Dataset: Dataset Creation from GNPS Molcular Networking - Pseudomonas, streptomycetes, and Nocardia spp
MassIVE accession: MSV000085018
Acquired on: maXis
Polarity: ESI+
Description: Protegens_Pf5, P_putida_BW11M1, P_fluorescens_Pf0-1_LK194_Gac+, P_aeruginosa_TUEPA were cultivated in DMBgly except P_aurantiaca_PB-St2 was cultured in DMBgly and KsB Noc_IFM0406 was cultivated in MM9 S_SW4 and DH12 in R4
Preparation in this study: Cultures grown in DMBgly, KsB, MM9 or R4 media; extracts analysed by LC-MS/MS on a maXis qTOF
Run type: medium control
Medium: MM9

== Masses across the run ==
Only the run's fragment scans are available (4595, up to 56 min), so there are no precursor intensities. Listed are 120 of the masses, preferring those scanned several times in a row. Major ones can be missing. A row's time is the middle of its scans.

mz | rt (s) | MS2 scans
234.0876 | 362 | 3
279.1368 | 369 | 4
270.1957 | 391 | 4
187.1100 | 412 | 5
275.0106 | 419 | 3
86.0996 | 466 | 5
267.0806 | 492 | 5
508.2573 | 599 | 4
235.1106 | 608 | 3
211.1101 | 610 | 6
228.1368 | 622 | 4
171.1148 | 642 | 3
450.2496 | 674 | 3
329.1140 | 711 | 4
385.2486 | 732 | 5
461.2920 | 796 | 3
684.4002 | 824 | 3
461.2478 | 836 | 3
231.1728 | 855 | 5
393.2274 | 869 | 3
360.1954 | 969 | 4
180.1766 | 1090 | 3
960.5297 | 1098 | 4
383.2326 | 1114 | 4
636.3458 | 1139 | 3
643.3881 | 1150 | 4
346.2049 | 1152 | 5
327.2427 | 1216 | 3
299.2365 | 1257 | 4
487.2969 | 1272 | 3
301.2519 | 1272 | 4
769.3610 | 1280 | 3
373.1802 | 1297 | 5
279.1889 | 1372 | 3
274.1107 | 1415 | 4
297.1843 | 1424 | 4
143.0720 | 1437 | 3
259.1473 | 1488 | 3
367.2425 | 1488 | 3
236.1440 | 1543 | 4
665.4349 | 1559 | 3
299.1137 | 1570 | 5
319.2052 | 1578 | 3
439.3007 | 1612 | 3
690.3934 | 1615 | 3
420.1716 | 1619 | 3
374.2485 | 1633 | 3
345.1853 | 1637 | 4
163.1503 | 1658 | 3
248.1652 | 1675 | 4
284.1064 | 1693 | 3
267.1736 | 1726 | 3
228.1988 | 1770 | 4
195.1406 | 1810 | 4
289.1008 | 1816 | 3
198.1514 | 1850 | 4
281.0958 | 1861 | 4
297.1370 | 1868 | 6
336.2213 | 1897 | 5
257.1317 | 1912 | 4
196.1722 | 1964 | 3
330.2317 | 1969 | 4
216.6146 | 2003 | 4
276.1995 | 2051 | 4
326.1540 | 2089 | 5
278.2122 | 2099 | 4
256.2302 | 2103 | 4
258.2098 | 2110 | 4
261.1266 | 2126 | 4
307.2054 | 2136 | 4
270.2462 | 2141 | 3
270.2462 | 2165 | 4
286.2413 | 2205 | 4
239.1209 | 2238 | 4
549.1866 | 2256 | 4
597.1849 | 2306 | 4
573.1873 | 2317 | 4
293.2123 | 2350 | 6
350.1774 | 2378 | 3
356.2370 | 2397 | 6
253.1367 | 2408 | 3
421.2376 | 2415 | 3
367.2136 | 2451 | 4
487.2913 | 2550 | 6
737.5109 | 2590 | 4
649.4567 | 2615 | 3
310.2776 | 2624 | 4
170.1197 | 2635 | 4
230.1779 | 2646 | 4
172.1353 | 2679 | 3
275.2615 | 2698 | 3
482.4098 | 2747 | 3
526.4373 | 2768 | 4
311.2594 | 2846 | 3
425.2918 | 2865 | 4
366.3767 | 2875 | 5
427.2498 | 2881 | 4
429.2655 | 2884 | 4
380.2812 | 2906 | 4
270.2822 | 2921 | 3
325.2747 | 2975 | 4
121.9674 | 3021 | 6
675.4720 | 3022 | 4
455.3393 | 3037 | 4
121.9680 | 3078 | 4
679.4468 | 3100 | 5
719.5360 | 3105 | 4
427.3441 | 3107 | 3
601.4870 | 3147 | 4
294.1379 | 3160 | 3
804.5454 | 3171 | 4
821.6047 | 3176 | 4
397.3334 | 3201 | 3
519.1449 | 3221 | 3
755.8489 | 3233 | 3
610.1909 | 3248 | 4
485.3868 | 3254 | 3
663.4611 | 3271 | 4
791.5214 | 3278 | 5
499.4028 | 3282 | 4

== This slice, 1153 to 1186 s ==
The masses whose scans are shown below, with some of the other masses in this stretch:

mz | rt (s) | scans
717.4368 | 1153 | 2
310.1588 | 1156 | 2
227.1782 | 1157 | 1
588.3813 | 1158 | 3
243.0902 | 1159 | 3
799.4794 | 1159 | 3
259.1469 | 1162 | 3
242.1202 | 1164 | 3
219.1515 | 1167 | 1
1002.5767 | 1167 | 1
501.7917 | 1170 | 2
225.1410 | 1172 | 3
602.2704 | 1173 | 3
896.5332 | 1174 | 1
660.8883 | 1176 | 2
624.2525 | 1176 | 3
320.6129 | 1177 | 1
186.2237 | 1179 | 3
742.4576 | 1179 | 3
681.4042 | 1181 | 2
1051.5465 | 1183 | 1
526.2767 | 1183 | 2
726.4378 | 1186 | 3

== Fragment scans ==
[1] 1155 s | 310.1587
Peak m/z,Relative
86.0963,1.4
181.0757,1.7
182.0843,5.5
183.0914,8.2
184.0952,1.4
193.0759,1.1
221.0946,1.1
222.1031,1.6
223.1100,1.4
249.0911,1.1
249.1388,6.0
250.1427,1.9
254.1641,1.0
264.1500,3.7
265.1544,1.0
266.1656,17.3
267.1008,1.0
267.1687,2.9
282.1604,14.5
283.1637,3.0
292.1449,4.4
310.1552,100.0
Mass differences fit H2O to 292.1449, CO to 282.1604, CO2 to 266.1656, CH2O2 to 264.1500. Formula candidates: C18H20N3O2+, score 0.89. If right, neutral C18H19N3O2, [M+H]+. If C18H20N3O2+: peaks explained: 292.1449 C18H18N3O+, 282.1604 C17H20N3O+, 266.1656 C17H20N3+, 264.1500 C17H18N3+, 249.1388 C17H17N2+, 249.0911 C17H13O2+, 222.1031 C14H12N3+, 193.0759 C13H9N2+, 183.0914 C12H11N2+, 181.0757 C12H9N2+, 86.0963 C5H12N+.

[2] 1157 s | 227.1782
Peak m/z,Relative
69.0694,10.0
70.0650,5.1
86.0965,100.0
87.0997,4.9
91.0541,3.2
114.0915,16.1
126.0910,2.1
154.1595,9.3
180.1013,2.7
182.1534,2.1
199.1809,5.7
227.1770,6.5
Tentatively Cyclo(L-leucyl-leucyl), CC(C)CC1NC(=O)C(CC(C)C)NC1=O or a related isomer (C12H22N2O2, [M+H]+). Likely class: Carboxylic acids and derivatives.
Peak formulas, by exact mass: m/z 69.0694 C5H9+ | m/z 70.0650 C4H8N+ | m/z 86.0965 C5H12N+ | m/z 114.0915 C6H12NO+ | m/z 154.1595 C10H20N+ loss of C2H3NO2 | m/z 199.1809 C11H23N2O+ loss of CO | m/z 227.1770 C12H23N2O2+ precursor
Possible structures for C12H22N2O2 [M+H]+ (probability): Cyclo(L-leucyl-leucyl), CC(C)CC1NC(=O)C(CC(C)C)NC1=O, p=0.31 | Cyclo-(Leu-Ile), CCC(C)C1N=C(O)C(CC(C)C)N=C1O, p=0.04 | something else, p=0.65

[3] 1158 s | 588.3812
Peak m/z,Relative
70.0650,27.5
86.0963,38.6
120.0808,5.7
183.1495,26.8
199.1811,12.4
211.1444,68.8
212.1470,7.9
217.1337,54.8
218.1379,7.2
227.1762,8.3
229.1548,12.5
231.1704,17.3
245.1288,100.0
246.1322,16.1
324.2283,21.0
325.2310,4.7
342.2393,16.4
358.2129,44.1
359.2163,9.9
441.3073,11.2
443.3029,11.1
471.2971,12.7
Ion C31H50N5O6+, likely [M+H]+ of C31H49N5O6; structure open.
Peak formulas, by exact mass: m/z 70.0650 C4H8N+ | m/z 86.0963 C5H12N+ | m/z 120.0808 C8H10N+ | m/z 183.1495 C10H19N2O+ | m/z 199.1811 C11H23N2O+ | m/z 211.1444 C11H19N2O2+ | m/z 217.1337 C13H17N2O+ | m/z 227.1762 C12H23N2O2+ | m/z 229.1548 C11H21N2O3+ | m/z 231.1704 C11H23N2O3+ | m/z 245.1288 C14H17N2O2+ | m/z 324.2283 C17H30N3O3+ | m/z 342.2393 C17H32N3O4+ | m/z 358.2129 C20H28N3O3+ | m/z 441.3073 C22H41N4O5+ | m/z 443.3029 C25H39N4O3+ | m/z 471.2971 C26H39N4O4+
Possible structures for C31H49N5O6 [M+H]+ (probability): CCC(C)C(NC(=O)C(NC(=O)C1CCCN1C(=O)C(N)Cc1ccccc1)C(C)CC)C(=O)NC(C(=O)O)C(C)C, p=0.15 | CCC(C)C(NC(=O)C1CCCN1C(=O)C(N)Cc1ccccc1)C(=O)NC(CC(C)C)C(=O)NC(C(=O)O)C(C)C, p=0.04 | something else, p=0.81

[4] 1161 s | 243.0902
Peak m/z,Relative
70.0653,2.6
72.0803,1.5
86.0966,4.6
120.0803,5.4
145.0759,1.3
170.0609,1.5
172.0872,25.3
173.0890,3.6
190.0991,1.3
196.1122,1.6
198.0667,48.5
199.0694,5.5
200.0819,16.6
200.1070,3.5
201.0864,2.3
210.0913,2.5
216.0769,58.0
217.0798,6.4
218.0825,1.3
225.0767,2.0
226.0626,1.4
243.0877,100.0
[M+H]+ of C12H10N4O2, probably lumichrome, Cc1cc2nc3[nH]c(=O)[nH]c(=O)c3nc2cc1C.
Peak formulas, by exact mass: m/z 172.0872 C10H10N3+ loss of C2HNO2 | m/z 198.0667 C11H8N3O+ loss of CH3NO | m/z 200.0819 C11H10N3O+ loss of HNCO | m/z 216.0769 C11H10N3O2+ loss of HCN | m/z 243.0877 C12H11N4O2+ precursor
Possible structures for C12H10N4O2 [M+H]+ (probability): lumichrome, Cc1cc2nc3[nH]c(=O)[nH]c(=O)c3nc2cc1C, p=0.80 | 8,9-dimethyl-1H-pyrimido[5,4-c]cinnoline-2,4-dione, Cc1cc2nnc3c(=O)[nH]c(=O)[nH]c3c2cc1C, p=0.04 | 6,9-dimethyl-1H-benzo[g]pteridine-2,4-dione, Cc1ccc(C)c2nc3c(=O)[nH]c(=O)[nH]c3nc12, p=0.03 | something else, p=0.13

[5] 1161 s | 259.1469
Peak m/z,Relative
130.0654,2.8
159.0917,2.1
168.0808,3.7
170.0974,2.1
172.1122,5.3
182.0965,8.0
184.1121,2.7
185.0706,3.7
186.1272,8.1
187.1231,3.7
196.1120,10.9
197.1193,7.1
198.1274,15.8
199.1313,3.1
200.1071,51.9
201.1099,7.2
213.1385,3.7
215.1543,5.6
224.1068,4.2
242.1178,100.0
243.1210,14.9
Ion C15H19N2O2+, likely [M+H]+ of C15H18N2O2; structure open. Likely class: Indoles and derivatives.
Peak formulas, by exact mass: m/z 172.1122 C12H14N+ loss of C3H5NO2 | m/z 182.0965 C13H12N+ loss of C2H7NO2 | m/z 186.1272 C13H16N+ loss of C2H3NO2 | m/z 196.1120 C14H14N+ loss of CH5NO2 | m/z 198.1274 C14H16N+ loss of CH3NO2 | m/z 200.1071 C13H14NO+ loss of C2H5NO | m/z 215.1543 C14H19N2+ loss of CO2 | m/z 224.1068 C15H14NO+ loss of H2O + NH3 | m/z 242.1178 C15H16NO2+ loss of NH3

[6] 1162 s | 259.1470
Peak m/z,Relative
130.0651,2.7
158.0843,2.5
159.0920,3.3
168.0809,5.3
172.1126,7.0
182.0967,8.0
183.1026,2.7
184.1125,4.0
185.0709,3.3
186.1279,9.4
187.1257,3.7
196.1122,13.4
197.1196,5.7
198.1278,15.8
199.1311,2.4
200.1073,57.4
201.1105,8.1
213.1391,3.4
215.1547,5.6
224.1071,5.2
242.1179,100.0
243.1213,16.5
Ion C15H19N2O2+, likely [M+H]+ of C15H18N2O2; structure open. Likely class: Indoles and derivatives.
Peak formulas, by exact mass: m/z 168.0809 C12H10N+ loss of C3H9NO2 | m/z 172.1126 C12H14N+ loss of C3H5NO2 | m/z 182.0967 C13H12N+ loss of C2H7NO2 | m/z 186.1279 C13H16N+ loss of C2H3NO2 | m/z 196.1122 C14H14N+ loss of CH5NO2 | m/z 198.1278 C14H16N+ loss of CH3NO2 | m/z 200.1073 C13H14NO+ loss of C2H5NO | m/z 215.1547 C14H19N2+ loss of CO2 | m/z 224.1071 C15H14NO+ loss of H2O + NH3 | m/z 242.1179 C15H16NO2+ loss of NH3

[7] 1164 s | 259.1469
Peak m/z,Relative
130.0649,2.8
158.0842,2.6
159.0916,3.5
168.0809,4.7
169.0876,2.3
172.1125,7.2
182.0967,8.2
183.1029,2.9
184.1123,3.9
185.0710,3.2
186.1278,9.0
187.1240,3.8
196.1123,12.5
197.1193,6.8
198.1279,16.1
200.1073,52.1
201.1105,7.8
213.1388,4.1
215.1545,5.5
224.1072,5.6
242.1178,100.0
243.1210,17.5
Ion C15H19N2O2+, likely [M+H]+ of C15H18N2O2; structure open. Likely class: Indoles and derivatives.
Peak formulas, by exact mass: m/z 168.0809 C12H10N+ loss of C3H9NO2 | m/z 172.1125 C12H14N+ loss of C3H5NO2 | m/z 182.0967 C13H12N+ loss of C2H7NO2 | m/z 186.1278 C13H16N+ loss of C2H3NO2 | m/z 196.1123 C14H14N+ loss of CH5NO2 | m/z 198.1279 C14H16N+ loss of CH3NO2 | m/z 200.1073 C13H14NO+ loss of C2H5NO | m/z 213.1388 C14H17N2+ loss of CH2O2 | m/z 215.1545 C14H19N2+ loss of CO2 | m/z 224.1072 C15H14NO+ loss of H2O + NH3 | m/z 242.1178 C15H16NO2+ loss of NH3

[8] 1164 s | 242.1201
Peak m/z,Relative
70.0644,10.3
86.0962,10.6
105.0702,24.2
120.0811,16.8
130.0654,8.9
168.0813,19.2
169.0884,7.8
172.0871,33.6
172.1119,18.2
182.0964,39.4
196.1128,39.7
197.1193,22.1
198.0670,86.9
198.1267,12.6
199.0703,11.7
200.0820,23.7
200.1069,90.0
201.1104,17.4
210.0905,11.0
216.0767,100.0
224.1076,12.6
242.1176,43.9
Appears at about the same time as scan 5, and the two masses fit one molecule, C15H18N2O2, as [M+H]+ there and [M+H-NH3]+ here. The ion is then C15H16NO2+.
Peak formulas, by exact mass: m/z 70.0644 C4H8N+ | m/z 105.0702 C8H9+ | m/z 120.0811 C8H10N+ | m/z 130.0654 C9H8N+ | m/z 168.0813 C12H10N+ loss of C3H6O2 | m/z 172.1119 C12H14N+ loss of C3H2O2 | m/z 182.0964 C13H12N+ loss of C2H4O2 | m/z 196.1128 C14H14N+ loss of CH2O2 | m/z 197.1193 C14H15N+• | m/z 198.0670 C13H10O2+• | m/z 200.1069 C13H14NO+ loss of C2H2O | m/z 224.1076 C15H14NO+ loss of H2O | m/z 242.1176 C15H16NO2+ precursor

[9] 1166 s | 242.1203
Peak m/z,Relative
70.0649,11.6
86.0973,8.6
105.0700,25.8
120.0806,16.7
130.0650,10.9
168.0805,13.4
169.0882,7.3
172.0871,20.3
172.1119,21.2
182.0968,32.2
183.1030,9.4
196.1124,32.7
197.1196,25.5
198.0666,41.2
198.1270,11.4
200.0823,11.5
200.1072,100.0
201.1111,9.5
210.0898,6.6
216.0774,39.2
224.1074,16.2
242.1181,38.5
Comes out with scan 5, and together they fit one molecule, C15H18N2O2, as [M+H]+ there and [M+H-NH3]+ here. So this ion is probably C15H16NO2+.
Peak formulas, by exact mass: m/z 70.0649 C4H8N+ | m/z 105.0700 C8H9+ | m/z 120.0806 C8H10N+ | m/z 130.0650 C9H8N+ | m/z 168.0805 C12H10N+ loss of C3H6O2 | m/z 172.1119 C12H14N+ loss of C3H2O2 | m/z 182.0968 C13H12N+ loss of C2H4O2 | m/z 196.1124 C14H14N+ loss of CH2O2 | m/z 197.1196 C14H15N+• | m/z 198.1270 C14H16N+ loss of CO2 | m/z 200.1072 C13H14NO+ loss of C2H2O | m/z 224.1074 C15H14NO+ loss of H2O | m/z 242.1181 C15H16NO2+ precursor

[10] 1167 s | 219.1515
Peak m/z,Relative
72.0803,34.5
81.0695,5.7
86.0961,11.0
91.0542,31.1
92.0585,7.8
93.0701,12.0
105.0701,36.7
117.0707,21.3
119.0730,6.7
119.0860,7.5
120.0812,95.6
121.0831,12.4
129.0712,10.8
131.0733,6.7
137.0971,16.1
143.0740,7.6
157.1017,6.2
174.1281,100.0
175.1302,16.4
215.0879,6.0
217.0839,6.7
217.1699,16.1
Ion C13H19N2O+, likely [M+H]+ of C13H18N2O; structure open. Likely class: Carboxylic acids and derivatives.
Peak formulas, by exact mass: m/z 72.0803 C4H10N+ | m/z 81.0695 C6H9+ | m/z 86.0961 C5H12N+ | m/z 91.0542 C7H7+ | m/z 93.0701 C7H9+ | m/z 105.0701 C8H9+ | m/z 117.0707 C9H9+ | m/z 119.0860 C9H11+ | m/z 120.0812 C8H10N+ loss of C5H9NO | m/z 137.0971 C9H13O+ loss of C4H6N2 | m/z 157.1017 C12H13+ loss of CH6N2O | m/z 174.1281 C12H16N+ loss of CH3NO

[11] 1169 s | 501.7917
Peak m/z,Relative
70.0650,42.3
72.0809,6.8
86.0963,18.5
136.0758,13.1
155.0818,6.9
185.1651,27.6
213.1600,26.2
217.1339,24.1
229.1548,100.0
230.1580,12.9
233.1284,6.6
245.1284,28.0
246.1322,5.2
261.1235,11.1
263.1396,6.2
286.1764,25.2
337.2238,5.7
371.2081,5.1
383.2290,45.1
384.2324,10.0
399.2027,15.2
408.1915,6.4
Low-mass fragments fit 155.0818 C7H11N2O2+, 136.0758 C8H10NO+, 86.0963 C5H12N+, 72.0809 C4H10N+, 70.0650 C4H8N+. Commonly read as 86.0963 (leucine or isoleucine immonium), 70.0650 (proline immonium), though other structures fit.

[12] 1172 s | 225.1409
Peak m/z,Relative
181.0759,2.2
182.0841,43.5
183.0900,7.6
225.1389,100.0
Tentatively 1-butyl-9H-pyrido[3,4-b]indole, CCCCc1nccc2c1[nH]c1ccccc12 or a related isomer (C15H16N2, [M+H]+).
Peak formulas, by exact mass: m/z 181.0759 C12H9N2+ loss of C3H8 | m/z 182.0841 C12H10N2+• | m/z 225.1389 C15H17N2+ precursor

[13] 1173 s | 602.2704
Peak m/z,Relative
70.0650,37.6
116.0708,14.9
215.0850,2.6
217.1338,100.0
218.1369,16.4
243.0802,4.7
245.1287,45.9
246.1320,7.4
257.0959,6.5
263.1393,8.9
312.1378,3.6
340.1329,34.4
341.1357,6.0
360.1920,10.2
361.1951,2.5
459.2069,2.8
Ion C29H40N5O7S+, likely [M+H]+ of C29H39N5O7S; structure open.
Peak formulas, by exact mass: m/z 70.0650 C4H8N+ | m/z 116.0708 C5H10NO2+ | m/z 217.1338 C13H17N2O+ | m/z 245.1287 C14H17N2O2+ | m/z 263.1393 C14H19N2O3+ | m/z 340.1329 C15H22N3O4S+
Possible structures for C29H39N5O7S [M+H]+ (probability): CSCCC(NC(=O)C1CCC(=O)N1)C(=O)N1CCCC1C(=O)NC(Cc1ccccc1)C(=O)N1CCCC1C(=O)O (in silico), p=0.22 | something else, p=0.78

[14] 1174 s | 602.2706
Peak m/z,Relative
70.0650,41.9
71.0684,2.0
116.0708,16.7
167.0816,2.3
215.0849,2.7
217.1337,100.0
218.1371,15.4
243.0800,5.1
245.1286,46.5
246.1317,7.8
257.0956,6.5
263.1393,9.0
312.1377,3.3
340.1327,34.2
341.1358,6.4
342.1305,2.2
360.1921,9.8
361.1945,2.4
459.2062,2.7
Ion C29H40N5O7S+, likely [M+H]+ of C29H39N5O7S; structure open.
Peak formulas, by exact mass: m/z 70.0650 C4H8N+ | m/z 116.0708 C5H10NO2+ | m/z 217.1337 C13H17N2O+ | m/z 245.1286 C14H17N2O2+ | m/z 263.1393 C14H19N2O3+ | m/z 340.1327 C15H22N3O4S+
Possible structures for C29H39N5O7S [M+H]+ (probability): CSCCC(NC(=O)C1CCC(=O)N1)C(=O)N1CCCC1C(=O)NC(Cc1ccccc1)C(=O)N1CCCC1C(=O)O (in silico), p=0.22 | something else, p=0.78

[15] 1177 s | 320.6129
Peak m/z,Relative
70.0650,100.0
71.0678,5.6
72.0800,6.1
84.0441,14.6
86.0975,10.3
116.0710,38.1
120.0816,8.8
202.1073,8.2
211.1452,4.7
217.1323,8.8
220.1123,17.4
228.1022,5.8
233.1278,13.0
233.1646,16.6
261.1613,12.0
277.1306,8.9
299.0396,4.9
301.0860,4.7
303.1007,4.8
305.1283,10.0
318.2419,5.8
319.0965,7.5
Low-mass fragments fit 116.0710 C5H10NO2+, 84.0441 C4H6NO+, 70.0650 C4H8N+. Commonly read as 70.0650 (proline immonium), though other structures fit.

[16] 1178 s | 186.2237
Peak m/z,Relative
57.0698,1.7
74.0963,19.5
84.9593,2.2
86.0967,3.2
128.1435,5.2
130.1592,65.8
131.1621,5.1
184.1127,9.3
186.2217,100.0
Composition C12H28N+; not identified further.
Peak formulas, by exact mass: m/z 74.0963 C4H12N+ | m/z 86.0967 C5H12N+ | m/z 128.1435 C8H18N+ loss of C4H10 | m/z 130.1592 C8H20N+ loss of C4H8 | m/z 186.2217 C12H28N+ precursor

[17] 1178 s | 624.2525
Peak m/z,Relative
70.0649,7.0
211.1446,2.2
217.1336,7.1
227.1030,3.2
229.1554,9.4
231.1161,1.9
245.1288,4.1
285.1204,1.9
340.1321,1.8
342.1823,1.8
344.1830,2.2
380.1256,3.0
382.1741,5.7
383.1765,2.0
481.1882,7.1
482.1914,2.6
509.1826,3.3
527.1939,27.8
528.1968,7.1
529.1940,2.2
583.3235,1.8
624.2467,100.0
Comes out with scan 13, and together they fit one molecule, C29H39N5O7S, as [M+H]+ there and [M+Na]+ here. So this ion is probably C29H39N5NaO7S+.
Peak formulas, by exact mass: m/z 70.0649 C4H8N+ | m/z 211.1446 C11H19N2O2+ | m/z 217.1336 C13H17N2O+ | m/z 227.1030 C10H15N2O4+ | m/z 229.1554 C11H21N2O3+ | m/z 481.1882 C23H30N4NaO4S+ | m/z 509.1826 C24H30N4NaO5S+ | m/z 527.1939 C24H32N4NaO6S+ loss of C5H7NO | m/z 624.2467 C29H39N5NaO7S+ precursor

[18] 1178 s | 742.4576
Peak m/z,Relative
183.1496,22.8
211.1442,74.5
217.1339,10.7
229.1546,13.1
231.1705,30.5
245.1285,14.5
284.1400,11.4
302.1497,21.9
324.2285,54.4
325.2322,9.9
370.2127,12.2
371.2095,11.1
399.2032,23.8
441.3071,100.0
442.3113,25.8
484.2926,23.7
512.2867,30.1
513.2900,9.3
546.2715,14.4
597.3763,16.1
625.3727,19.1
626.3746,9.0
Tentatively CCC(C)C(NC(=O)C(NC(=O)C1CCCN1C(=O)C(Cc1ccccc1)NC(=O)C1CCCN1C(=O)CN)C(C)CC)C(=O)NC(C(=O)O)C(C)C or a related isomer (C38H59N7O8, [M+H]+).
Peak formulas, by exact mass: m/z 183.1496 C10H19N2O+ | m/z 211.1442 C11H19N2O2+ | m/z 217.1339 C13H17N2O+ | m/z 229.1546 C11H21N2O3+ | m/z 231.1705 C11H23N2O3+ | m/z 245.1285 C14H17N2O2+ | m/z 284.1400 C16H18N3O2+ | m/z 302.1497 C16H20N3O3+ | m/z 324.2285 C17H30N3O3+ | m/z 370.2127 C21H28N3O3+ | m/z 441.3071 C22H41N4O5+ | m/z 512.2867 C27H38N5O5+ | m/z 597.3763 C32H49N6O5+
Possible structures for C38H59N7O8 [M+H]+ (probability): CCC(C)C(NC(=O)C(NC(=O)C1CCCN1C(=O)C(Cc1ccccc1)NC(=O)C1CCCN1C(=O)CN)C(C)CC)C(=O)NC(C(=O)O)C(C)C, p=0.42 | CCC(C)C(NC(=O)C1CCCN1C(=O)C(Cc1ccccc1)NC(=O)C1CCCN1C(=O)CN)C(=O)NC(CC(C)C)C(=O)NC(C(=O)O)C(C)C, p=0.12 | something else, p=0.46

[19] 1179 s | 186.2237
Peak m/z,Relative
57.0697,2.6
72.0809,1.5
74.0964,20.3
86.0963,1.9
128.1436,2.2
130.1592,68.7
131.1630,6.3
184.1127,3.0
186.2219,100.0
Composition C12H28N+; not identified further. Likely class: Organonitrogen compounds.
Peak formulas, by exact mass: m/z 74.0964 C4H12N+ | m/z 130.1592 C8H20N+ loss of C4H8 | m/z 186.2219 C12H28N+ precursor

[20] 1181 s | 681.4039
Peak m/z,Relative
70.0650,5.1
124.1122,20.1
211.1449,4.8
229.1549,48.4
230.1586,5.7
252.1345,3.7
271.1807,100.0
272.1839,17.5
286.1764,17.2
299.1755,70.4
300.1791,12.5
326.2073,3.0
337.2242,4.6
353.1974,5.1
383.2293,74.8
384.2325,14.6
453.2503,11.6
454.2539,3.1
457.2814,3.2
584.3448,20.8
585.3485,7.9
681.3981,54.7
Low-mass fragments fit 124.1122 C8H14N+, 70.0650 C4H8N+.

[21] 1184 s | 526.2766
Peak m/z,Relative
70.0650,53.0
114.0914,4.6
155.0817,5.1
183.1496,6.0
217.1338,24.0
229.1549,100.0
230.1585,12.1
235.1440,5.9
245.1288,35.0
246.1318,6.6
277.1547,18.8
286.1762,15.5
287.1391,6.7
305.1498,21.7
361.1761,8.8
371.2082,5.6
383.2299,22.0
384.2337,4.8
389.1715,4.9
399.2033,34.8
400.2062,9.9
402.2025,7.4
Low-mass fragments fit 155.0817 C7H11N2O2+, 70.0650 C4H8N+. Commonly read as 70.0650 (proline immonium), though other structures fit.

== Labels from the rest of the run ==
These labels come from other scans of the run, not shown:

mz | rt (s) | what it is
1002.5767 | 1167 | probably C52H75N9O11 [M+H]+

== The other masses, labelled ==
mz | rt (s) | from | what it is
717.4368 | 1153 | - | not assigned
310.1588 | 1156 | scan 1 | not assigned
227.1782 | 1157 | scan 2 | tentatively Cyclo(L-leucyl-leucyl) or an isomer, C12H22N2O2 [M+H]+
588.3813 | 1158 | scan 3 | probably C31H49N5O6 [M+H]+
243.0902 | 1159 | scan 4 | likely lumichrome, C12H10N4O2 [M+H]+
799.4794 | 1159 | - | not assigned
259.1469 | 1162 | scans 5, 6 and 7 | probably C15H18N2O2 [M+H]+
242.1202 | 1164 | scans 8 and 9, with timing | probably [M+H-NH3]+ of the molecule that gives 259.1469 (C15H18N2O2)
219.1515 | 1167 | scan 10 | probably C13H18N2O [M+H]+
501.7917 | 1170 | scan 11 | not assigned
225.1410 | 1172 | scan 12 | tentatively 1-butyl-9H-pyrido[3,4-b]indole or an isomer, C15H16N2 [M+H]+
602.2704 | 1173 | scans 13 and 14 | probably C29H39N5O7S [M+H]+
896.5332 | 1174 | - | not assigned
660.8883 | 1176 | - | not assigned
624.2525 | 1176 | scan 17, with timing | probably [M+Na]+ of the molecule that gives 602.2704 (C29H39N5O7S)
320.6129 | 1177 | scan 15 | not assigned
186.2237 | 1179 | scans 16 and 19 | C12H28N+
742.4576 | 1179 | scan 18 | tentatively CCC(C)C(NC(=O)C(NC(=O)C1CCCN1C(=O)C(Cc1ccccc1)NC(=O)C1CCCN1C(=O)CN)C(C)CC)C(=O)NC(C(=O)O)C(C)C or an isomer, C38H59N7O8 [M+H]+
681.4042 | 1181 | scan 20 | not assigned
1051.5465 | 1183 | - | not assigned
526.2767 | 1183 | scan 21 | not assigned
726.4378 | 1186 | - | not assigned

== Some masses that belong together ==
- At 1162 s, 2 masses probably come from one molecule, C15H18N2O2: 259.1469 [M+H]+ and 242.1202 [M+H-NH3]+.
- At 1173 s, 2 masses probably come from one molecule, C29H39N5O7S: 602.2704 [M+H]+ and 624.2525 [M+Na]+.